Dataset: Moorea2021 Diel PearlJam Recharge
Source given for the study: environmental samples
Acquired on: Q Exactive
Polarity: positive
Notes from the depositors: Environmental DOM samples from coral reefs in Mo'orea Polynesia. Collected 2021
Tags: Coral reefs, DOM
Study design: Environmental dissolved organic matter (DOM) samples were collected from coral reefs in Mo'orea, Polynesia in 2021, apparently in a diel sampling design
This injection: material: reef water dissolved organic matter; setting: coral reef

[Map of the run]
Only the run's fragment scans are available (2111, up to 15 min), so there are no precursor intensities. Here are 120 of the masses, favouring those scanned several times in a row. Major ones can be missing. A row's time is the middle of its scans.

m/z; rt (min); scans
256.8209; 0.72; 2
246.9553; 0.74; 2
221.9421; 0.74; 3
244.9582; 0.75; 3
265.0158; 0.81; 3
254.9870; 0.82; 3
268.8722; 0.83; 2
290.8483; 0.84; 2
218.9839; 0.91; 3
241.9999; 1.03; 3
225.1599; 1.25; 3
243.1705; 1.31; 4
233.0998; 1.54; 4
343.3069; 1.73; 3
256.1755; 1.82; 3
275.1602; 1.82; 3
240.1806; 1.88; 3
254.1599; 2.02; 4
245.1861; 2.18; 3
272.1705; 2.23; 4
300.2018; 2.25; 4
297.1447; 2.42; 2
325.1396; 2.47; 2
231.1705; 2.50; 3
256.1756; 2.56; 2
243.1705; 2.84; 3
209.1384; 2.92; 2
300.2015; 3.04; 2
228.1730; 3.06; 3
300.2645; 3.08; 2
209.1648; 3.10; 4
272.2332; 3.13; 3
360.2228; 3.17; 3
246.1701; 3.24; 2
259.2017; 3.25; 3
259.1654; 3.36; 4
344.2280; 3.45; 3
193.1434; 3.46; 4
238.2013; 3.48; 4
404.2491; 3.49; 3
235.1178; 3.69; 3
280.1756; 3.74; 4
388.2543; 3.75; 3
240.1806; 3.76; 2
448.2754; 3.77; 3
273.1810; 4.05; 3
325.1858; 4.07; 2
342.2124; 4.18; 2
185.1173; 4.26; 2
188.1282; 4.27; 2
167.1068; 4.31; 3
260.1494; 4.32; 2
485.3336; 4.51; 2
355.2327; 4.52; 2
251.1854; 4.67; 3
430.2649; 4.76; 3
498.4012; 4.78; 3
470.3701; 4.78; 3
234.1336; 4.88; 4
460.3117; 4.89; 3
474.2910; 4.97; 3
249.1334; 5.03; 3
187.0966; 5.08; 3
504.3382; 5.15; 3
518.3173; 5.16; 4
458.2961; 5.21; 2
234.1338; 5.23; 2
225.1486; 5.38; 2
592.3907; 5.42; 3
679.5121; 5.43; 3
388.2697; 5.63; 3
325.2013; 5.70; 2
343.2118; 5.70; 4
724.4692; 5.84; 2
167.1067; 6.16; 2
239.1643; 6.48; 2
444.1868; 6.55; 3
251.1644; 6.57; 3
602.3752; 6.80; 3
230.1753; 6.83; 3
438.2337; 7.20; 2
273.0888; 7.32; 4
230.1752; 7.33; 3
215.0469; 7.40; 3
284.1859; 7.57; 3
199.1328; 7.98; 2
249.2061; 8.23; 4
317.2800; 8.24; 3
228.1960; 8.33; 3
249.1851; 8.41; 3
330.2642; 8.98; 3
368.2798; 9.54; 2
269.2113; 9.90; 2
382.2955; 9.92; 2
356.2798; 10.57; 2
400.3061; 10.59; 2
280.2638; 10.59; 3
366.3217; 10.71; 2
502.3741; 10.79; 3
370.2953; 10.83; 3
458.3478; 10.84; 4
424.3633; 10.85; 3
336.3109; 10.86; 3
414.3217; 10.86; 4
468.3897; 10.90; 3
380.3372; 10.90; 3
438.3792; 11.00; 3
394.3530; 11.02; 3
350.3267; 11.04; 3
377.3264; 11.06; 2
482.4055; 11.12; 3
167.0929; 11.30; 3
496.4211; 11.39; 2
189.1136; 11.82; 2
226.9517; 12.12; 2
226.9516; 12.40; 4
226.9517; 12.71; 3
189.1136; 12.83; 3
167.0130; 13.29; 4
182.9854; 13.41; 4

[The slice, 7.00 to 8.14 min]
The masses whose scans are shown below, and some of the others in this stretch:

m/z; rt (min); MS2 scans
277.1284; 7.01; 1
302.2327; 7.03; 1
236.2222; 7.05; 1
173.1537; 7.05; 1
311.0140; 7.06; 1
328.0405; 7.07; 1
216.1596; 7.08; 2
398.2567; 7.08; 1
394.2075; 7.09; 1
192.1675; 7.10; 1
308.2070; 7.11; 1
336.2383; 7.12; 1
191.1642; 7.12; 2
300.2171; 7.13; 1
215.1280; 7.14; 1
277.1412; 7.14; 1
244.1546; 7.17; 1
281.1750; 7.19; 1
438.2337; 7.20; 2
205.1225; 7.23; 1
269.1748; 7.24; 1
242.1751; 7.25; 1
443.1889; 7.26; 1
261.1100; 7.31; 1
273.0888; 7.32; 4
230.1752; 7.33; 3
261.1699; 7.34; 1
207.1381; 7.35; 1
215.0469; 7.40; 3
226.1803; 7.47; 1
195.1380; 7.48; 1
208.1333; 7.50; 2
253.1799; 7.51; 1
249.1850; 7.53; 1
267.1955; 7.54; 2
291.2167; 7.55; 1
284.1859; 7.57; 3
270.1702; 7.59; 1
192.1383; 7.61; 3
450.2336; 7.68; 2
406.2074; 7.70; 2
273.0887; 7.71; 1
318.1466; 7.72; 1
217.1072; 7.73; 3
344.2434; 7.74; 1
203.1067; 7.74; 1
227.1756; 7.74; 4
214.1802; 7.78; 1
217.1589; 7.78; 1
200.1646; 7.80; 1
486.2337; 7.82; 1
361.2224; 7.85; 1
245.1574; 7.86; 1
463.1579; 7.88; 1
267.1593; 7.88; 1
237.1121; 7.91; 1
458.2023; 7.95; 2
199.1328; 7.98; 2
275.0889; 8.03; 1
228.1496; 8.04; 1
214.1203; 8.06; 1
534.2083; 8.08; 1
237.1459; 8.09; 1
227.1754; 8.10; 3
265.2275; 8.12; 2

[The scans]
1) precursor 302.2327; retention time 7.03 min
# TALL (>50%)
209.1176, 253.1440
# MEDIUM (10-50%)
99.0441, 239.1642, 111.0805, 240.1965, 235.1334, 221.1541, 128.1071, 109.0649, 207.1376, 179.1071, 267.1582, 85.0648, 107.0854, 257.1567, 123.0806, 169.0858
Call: Tentative composition C16H32NO4+. This scan alone may not settle the call. Confidence 0.82.
Annotated peaks:
240.1965 = C14H26NO2+ loss of C2H6O2
239.1642 = C14H23O3+
221.1541 = C14H21O2+
207.1376 = C13H19O2+
128.1071 = C7H14NO+
123.0806 = C8H11O+
111.0805 = C7H11O+
109.0649 = C7H9O+
107.0854 = C8H11+
99.0441 = C5H7O2+
85.0648 = C5H9O+

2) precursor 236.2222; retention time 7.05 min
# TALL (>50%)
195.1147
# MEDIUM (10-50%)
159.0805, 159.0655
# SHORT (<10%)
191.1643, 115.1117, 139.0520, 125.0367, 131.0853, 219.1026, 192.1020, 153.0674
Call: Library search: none. No confident formula.

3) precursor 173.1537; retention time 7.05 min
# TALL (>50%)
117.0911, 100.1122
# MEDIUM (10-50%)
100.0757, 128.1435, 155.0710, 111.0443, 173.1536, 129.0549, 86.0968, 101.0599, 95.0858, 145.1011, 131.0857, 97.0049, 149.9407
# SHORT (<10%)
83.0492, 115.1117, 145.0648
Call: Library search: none. No confident formula. Mass differences fit C4H8 to 117.0911. Low-mass fragments fit 128.1435 C8H18N+, 117.0911 C6H13O2+, 115.1117 C7H15O+, 101.0599 C5H9O2+, 100.1122 C6H14N+, 100.0757 C5H10NO+.

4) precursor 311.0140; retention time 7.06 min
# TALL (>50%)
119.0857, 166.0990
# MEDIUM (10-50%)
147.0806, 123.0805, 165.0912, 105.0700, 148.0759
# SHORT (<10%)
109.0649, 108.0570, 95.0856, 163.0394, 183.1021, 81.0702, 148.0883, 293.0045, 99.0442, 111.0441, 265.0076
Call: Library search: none. No confident formula. Low-mass fragments fit 109.0649 C7H9O+, 105.0700 C8H9+, 95.0856 C7H11+.

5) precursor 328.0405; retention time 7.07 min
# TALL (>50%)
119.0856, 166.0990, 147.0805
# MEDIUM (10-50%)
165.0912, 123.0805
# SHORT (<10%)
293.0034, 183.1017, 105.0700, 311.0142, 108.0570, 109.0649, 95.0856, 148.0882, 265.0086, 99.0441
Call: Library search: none. Formula candidates: C14H15ClNO4S+ 0.44. Low-mass fragments fit 123.0805 C8H11O+, 119.0856 C9H11+, 105.0700 C8H9+.

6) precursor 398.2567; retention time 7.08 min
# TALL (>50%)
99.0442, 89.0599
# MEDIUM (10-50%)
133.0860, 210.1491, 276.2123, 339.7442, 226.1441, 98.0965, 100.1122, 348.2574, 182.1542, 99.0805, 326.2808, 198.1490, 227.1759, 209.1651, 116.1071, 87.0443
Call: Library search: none. No confident formula. Low-mass fragments fit 133.0860 C6H13O3+, 116.1071 C6H14NO+, 100.1122 C6H14N+, 99.0805 C6H11O+, 99.0442 C5H7O2+, 98.0965 C6H12N+, 89.0599 C4H9O2+, 87.0443 C4H7O2+.

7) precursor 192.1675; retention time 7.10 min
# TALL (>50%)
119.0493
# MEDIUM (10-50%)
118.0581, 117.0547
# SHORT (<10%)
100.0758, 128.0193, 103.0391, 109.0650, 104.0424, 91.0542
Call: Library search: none. No confident formula.

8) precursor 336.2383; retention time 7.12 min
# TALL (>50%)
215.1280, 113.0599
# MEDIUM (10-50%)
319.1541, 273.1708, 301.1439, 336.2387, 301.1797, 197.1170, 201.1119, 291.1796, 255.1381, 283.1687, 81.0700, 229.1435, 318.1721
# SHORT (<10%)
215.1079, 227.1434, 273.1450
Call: Tentative composition C16H34NO6+. This scan alone may not settle the call. Much of the strong signal is not assigned to this ion.

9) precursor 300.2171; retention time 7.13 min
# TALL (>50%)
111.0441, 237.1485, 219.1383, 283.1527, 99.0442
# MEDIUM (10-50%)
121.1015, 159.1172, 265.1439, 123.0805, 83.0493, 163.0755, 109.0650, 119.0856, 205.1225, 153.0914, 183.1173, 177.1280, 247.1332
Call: Ion C16H30NO4+, likely [M+NH4]+ of C16H26O4; structure open. Confidence 0.86.
Annotated peaks:
237.1485 = C14H21O3+
219.1383 = C14H19O2+
205.1225 = C13H17O2+
183.1173 = C14H15+
163.0755 = C10H11O2+
159.1172 = C12H15+
153.0914 = C9H13O2+
123.0805 = C8H11O+
121.1015 = C9H13+
119.0856 = C9H11+
111.0441 = C6H7O2+
109.0650 = C7H9O+
99.0442 = C5H7O2+
83.0493 = C5H7O+

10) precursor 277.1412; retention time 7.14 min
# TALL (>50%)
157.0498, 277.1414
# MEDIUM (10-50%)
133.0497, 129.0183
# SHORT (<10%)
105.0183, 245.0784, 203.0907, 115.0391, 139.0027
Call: Tentative composition C14H22NaO4+. This ion alone may not settle the call. Confidence 0.77.
Annotated peaks:
277.1414 = C14H22NaO4+ precursor
157.0498 = C7H9O4+
133.0497 = C5H9O4+
129.0183 = C5H5O4+
105.0183 = C3H5O4+

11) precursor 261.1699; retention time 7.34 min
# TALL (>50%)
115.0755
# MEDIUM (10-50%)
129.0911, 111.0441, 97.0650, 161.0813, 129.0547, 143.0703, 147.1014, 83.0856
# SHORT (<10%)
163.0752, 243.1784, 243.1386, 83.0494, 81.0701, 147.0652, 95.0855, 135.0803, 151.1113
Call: Ion C13H25O5+, likely [M+H]+ of C13H24O5; structure open. This scan alone may not settle the call. Confidence 0.92.
Annotated peaks:
163.0752 = C10H11O2+
161.0813 = C7H13O4+
151.1113 = C10H15O+
147.1014 = C7H15O3+
147.0652 = C6H11O4+
143.0703 = C7H11O3+
135.0803 = C9H11O+
129.0911 = C7H13O2+
129.0547 = C6H9O3+
115.0755 = C6H11O2+
111.0441 = C6H7O2+
97.0650 = C6H9O+
95.0855 = C7H11+
83.0856 = C6H11+
83.0494 = C5H7O+
81.0701 = C6H9+

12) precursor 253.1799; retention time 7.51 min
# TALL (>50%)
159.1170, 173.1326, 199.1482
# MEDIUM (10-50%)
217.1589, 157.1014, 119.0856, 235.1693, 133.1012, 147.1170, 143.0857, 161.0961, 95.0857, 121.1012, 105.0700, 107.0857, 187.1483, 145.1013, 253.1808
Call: Ion C15H25O3+, likely [M+H]+ of C15H24O3; structure open. Confidence 0.84.
Annotated peaks:
253.1808 = C15H25O3+ precursor
235.1693 = C15H23O2+ loss of H2O
217.1589 = C15H21O+ loss of 2 H2O
199.1482 = C15H19+ loss of 3 H2O
187.1483 = C14H19+
173.1326 = C13H17+
159.1170 = C12H15+
157.1014 = C12H13+
147.1170 = C11H15+
133.1012 = C10H13+
121.1012 = C9H13+
119.0856 = C9H11+
107.0857 = C8H11+
105.0700 = C8H9+
95.0857 = C7H11+

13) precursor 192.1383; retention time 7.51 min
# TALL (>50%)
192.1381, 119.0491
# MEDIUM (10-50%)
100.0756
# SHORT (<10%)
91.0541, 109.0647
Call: C12H17NO, seen as [M+H]+; assigned to DEET, CCN(CC)C(=O)c1cccc(C)c1. Confidence 0.94.
Ranked candidates for C12H17NO [M+H]+:
DEET, CCN(CC)C(=O)c1cccc(C)c1, p=0.94
none of these, p=0.06
Annotated peaks:
192.1381 = C12H18NO+ precursor
119.0491 = C8H7O+ (piece *C(=O)c1cccc(C)c1)
100.0756 = C5H10NO+ (piece *C(=O)N(CC)CC)

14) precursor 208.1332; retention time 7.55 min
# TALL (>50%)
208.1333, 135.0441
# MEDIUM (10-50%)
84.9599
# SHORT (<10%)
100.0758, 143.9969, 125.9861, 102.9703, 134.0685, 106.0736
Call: The ion is C12H18NO2+. Confidence 1.00.
Annotated peaks:
208.1333 = C12H18NO2+ precursor
135.0441 = C8H7O2+ loss of C4H11N
100.0758 = C5H10NO+

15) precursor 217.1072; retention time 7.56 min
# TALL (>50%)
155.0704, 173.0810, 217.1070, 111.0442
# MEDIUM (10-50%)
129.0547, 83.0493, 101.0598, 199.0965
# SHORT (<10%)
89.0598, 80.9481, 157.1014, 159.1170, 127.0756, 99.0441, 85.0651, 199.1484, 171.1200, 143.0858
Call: The ion is C10H17O5+. Confidence 0.99.
Annotated peaks:
217.1070 = C10H17O5+ precursor
199.0965 = C10H15O4+ loss of H2O
173.0810 = C8H13O4+ loss of C2H4O
155.0704 = C8H11O3+ loss of C2H6O2
129.0547 = C6H9O3+ loss of C4H8O2
127.0756 = C7H11O2+ loss of C3H6O3
111.0442 = C6H7O2+
101.0598 = C5H9O2+
99.0441 = C5H7O2+
89.0598 = C4H9O2+
85.0651 = C5H9O+
83.0493 = C5H7O+

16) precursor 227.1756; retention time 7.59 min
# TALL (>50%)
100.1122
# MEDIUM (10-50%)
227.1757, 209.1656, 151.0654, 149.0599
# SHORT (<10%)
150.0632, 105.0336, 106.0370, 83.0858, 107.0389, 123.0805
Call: The ion is C12H23N2O2+. Confidence 0.91.
Annotated peaks:
227.1757 = C12H23N2O2+ precursor
209.1656 = C12H21N2O+ loss of H2O
105.0336 = C7H5O+
100.1122 = C6H14N+
83.0858 = C6H11+

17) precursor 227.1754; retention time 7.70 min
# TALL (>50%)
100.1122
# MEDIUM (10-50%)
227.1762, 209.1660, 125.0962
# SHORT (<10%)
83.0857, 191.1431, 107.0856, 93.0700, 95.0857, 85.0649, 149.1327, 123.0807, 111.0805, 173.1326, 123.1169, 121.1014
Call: The ion is C12H23N2O2+. Confidence 1.00.
Annotated peaks:
227.1762 = C12H23N2O2+ precursor
209.1660 = C12H21N2O+ loss of H2O
125.0962 = C8H13O+
100.1122 = C6H14N+
83.0857 = C6H11+

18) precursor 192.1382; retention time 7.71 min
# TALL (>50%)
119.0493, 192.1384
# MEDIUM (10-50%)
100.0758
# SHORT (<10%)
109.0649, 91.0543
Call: C12H17NO, seen as [M+H]+; assigned to DEET, CCN(CC)C(=O)c1cccc(C)c1. Confidence 0.94. Likely class: Benzene and substituted derivatives.
Ranked candidates for C12H17NO [M+H]+:
DEET, CCN(CC)C(=O)c1cccc(C)c1, p=0.94
none of these, p=0.06
Annotated peaks:
192.1384 = C12H18NO+ precursor
119.0493 = C8H7O+ (piece *C(=O)c1cccc(C)c1)
100.0758 = C5H10NO+ (piece *C(=O)N(CC)CC)

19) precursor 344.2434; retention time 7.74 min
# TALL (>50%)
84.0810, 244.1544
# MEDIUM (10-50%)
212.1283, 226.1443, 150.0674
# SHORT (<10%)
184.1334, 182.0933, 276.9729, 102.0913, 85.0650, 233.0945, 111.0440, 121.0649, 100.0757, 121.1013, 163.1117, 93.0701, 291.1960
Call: Ion C18H34NO5+, likely [M+H]+ of C18H33NO5; structure open. This scan alone may not settle the call. Confidence 0.88.
Annotated peaks:
244.1544 = C12H22NO4+
226.1443 = C12H20NO3+
212.1283 = C11H18NO3+
184.1334 = C10H18NO2+
150.0674 = C9H10O2+•
102.0913 = C5H12NO+
85.0650 = C5H9O+
84.0810 = C5H10N+

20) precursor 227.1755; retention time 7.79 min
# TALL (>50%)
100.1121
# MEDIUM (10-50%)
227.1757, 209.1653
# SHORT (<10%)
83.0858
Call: The ion is C12H23N2O2+. Confidence 1.00.
Annotated peaks:
227.1757 = C12H23N2O2+ precursor
209.1653 = C12H21N2O+ loss of H2O
100.1121 = C6H14N+
83.0858 = C6H11+

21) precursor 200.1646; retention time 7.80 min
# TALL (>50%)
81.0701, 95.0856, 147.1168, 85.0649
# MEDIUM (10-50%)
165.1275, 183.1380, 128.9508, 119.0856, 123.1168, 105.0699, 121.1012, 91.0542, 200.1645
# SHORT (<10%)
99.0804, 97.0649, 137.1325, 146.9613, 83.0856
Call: The ion is C11H22NO2+. Confidence 0.96.
Annotated peaks:
200.1645 = C11H22NO2+ precursor
183.1380 = C11H19O2+ loss of NH3
165.1275 = C11H17O+ loss of H2O + NH3
147.1168 = C11H15+ loss of 2 H2O + NH3
137.1325 = C10H17+ loss of CH5NO2
123.1168 = C9H15+ loss of C2H7NO2
121.1012 = C9H13+
119.0856 = C9H11+
105.0699 = C8H9+
99.0804 = C6H11O+
97.0649 = C6H9O+
95.0856 = C7H11+
91.0542 = C7H7+
85.0649 = C5H9O+
83.0856 = C6H11+
81.0701 = C6H9+

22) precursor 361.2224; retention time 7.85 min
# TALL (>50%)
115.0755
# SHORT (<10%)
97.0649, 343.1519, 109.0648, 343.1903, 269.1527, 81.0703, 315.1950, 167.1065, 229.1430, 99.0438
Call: Ion C18H33O7+, likely [M+H]+ of C18H32O7; structure open. Confidence 0.89.
Ranked candidates for C18H32O7 [M+H]+:
6-[6-(6-hydroxyhexanoyloxy)hexanoyloxy]hexanoic acid, O=C(O)CCCCCOC(=O)CCCCCOC(=O)CCCCCO, p=0.16
CCCC(O)CC(=O)OC(CCC)CC(=O)OC(CCC)CC(=O)O (in silico), p=0.05
none of these, p=0.79
Annotated peaks:
115.0755 = C6H11O2+
97.0649 = C6H9O+

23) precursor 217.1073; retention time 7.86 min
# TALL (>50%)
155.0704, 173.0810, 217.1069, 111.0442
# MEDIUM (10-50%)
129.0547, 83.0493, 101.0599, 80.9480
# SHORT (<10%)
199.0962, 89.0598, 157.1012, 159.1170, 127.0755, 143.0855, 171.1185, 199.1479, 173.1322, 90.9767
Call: The ion is C10H17O5+. Confidence 0.99.
Annotated peaks:
217.1069 = C10H17O5+ precursor
199.0962 = C10H15O4+ loss of H2O
173.0810 = C8H13O4+ loss of C2H4O
155.0704 = C8H11O3+ loss of C2H6O2
129.0547 = C6H9O3+ loss of C4H8O2
127.0755 = C7H11O2+ loss of C3H6O3
111.0442 = C6H7O2+
101.0599 = C5H9O2+
89.0598 = C4H9O2+
83.0493 = C5H7O+

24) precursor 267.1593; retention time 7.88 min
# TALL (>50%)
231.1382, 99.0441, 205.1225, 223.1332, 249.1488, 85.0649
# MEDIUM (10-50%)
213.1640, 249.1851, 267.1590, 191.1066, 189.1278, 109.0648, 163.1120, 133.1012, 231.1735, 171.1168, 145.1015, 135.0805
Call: The ion is C15H23O4+. Confidence 1.00.
Annotated peaks:
267.1590 = C15H23O4+ precursor
249.1488 = C15H21O3+ loss of H2O
231.1382 = C15H19O2+ loss of 2 H2O
223.1332 = C13H19O3+ loss of C2H4O
205.1225 = C13H17O2+ loss of C2H6O2
191.1066 = C12H15O2+ loss of C3H8O2
189.1278 = C13H17O+ loss of C2H6O3
171.1168 = C13H15+
163.1120 = C11H15O+
145.1015 = C11H13+
135.0805 = C9H11O+
133.1012 = C10H13+
109.0648 = C7H9O+
99.0441 = C5H7O2+
85.0649 = C5H9O+

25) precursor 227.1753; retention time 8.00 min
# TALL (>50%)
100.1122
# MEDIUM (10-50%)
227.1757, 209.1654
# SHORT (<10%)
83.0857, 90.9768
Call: The ion is C12H23N2O2+. Confidence 1.00.
Annotated peaks:
227.1757 = C12H23N2O2+ precursor
209.1654 = C12H21N2O+ loss of H2O
100.1122 = C6H14N+
83.0857 = C6H11+

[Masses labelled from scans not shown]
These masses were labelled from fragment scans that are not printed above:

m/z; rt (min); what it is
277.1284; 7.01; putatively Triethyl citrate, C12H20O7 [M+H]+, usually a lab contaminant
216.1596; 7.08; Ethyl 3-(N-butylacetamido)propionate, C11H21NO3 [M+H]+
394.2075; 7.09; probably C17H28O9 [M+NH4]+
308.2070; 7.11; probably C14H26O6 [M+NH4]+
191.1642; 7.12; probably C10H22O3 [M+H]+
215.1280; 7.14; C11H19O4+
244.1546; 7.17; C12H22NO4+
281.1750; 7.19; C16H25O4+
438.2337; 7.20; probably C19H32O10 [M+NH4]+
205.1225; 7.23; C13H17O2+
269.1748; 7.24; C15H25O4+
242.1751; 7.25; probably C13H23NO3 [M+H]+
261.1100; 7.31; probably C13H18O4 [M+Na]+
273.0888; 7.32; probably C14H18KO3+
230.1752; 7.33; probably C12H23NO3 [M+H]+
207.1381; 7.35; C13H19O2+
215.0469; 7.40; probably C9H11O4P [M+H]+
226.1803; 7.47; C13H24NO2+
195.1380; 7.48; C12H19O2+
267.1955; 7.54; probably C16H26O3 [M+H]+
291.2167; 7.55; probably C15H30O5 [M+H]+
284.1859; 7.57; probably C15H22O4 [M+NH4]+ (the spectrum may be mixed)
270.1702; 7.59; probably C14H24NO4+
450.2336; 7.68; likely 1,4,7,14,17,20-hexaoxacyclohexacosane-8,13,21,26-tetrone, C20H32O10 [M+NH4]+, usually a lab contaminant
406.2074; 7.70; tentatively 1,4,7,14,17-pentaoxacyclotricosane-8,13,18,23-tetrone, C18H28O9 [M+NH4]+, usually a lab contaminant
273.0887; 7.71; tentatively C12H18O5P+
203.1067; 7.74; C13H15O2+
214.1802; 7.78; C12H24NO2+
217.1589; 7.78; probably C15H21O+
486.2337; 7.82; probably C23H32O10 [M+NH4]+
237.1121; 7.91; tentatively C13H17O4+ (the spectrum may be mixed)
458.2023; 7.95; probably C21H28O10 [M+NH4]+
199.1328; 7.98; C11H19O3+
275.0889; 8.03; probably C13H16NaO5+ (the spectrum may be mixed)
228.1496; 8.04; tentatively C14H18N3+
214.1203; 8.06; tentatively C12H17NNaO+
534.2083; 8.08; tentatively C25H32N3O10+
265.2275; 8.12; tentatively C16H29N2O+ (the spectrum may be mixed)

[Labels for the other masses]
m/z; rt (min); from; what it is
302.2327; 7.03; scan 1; tentatively C16H32NO4+
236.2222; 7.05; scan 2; no label
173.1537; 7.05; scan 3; no label
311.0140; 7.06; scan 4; no label
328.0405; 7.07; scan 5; no label
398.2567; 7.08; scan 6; no label
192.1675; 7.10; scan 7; no label
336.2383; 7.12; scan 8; tentatively C16H34NO6+ (the spectrum may be mixed)
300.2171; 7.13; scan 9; probably C16H26O4 [M+NH4]+
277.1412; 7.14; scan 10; tentatively C14H22NaO4+
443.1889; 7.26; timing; probably [M+Na]+ of the molecule that gives 438.2337 (C19H32O10)
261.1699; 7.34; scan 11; probably C13H24O5 [M+H]+
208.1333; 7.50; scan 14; C12H18NO2+
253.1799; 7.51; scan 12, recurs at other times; probably C15H24O3 [M+H]+ (perhaps background, or a peak's tail)
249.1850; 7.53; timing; probably [M+H-H2O]+ of the molecule that gives 267.1955 (C16H26O3)
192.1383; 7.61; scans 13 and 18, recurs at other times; DEET, C12H17NO [M+H]+ (perhaps background, or a peak's tail)
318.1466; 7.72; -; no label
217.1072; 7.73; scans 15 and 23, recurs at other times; C10H17O5+ (perhaps background, or a peak's tail)
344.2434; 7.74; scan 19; probably C18H33NO5 [M+H]+
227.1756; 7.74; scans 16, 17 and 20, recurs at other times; C12H23N2O2+ (perhaps background, or a peak's tail)
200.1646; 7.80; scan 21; C11H22NO2+
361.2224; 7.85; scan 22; probably C18H32O7 [M+H]+
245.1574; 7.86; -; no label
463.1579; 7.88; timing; probably [M+Na]+ of the molecule that gives 458.2023 (C21H28O10)
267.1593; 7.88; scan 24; C15H23O4+
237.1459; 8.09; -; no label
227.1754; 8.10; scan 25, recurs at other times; C12H23N2O2+ (perhaps background, or a peak's tail)

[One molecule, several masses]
- At 7.20 min, 2 masses probably come from one molecule, C19H32O10: 438.2337 [M+NH4]+ and 443.1889 [M+Na]+.
- At 7.54 min, 2 masses probably come from one molecule, C16H26O3: 267.1955 [M+H]+ and 249.1850 [M+H-H2O]+.
- At 7.95 min, 2 masses probably come from one molecule, C21H28O10: 458.2023 [M+NH4]+ and 463.1579 [M+Na]+.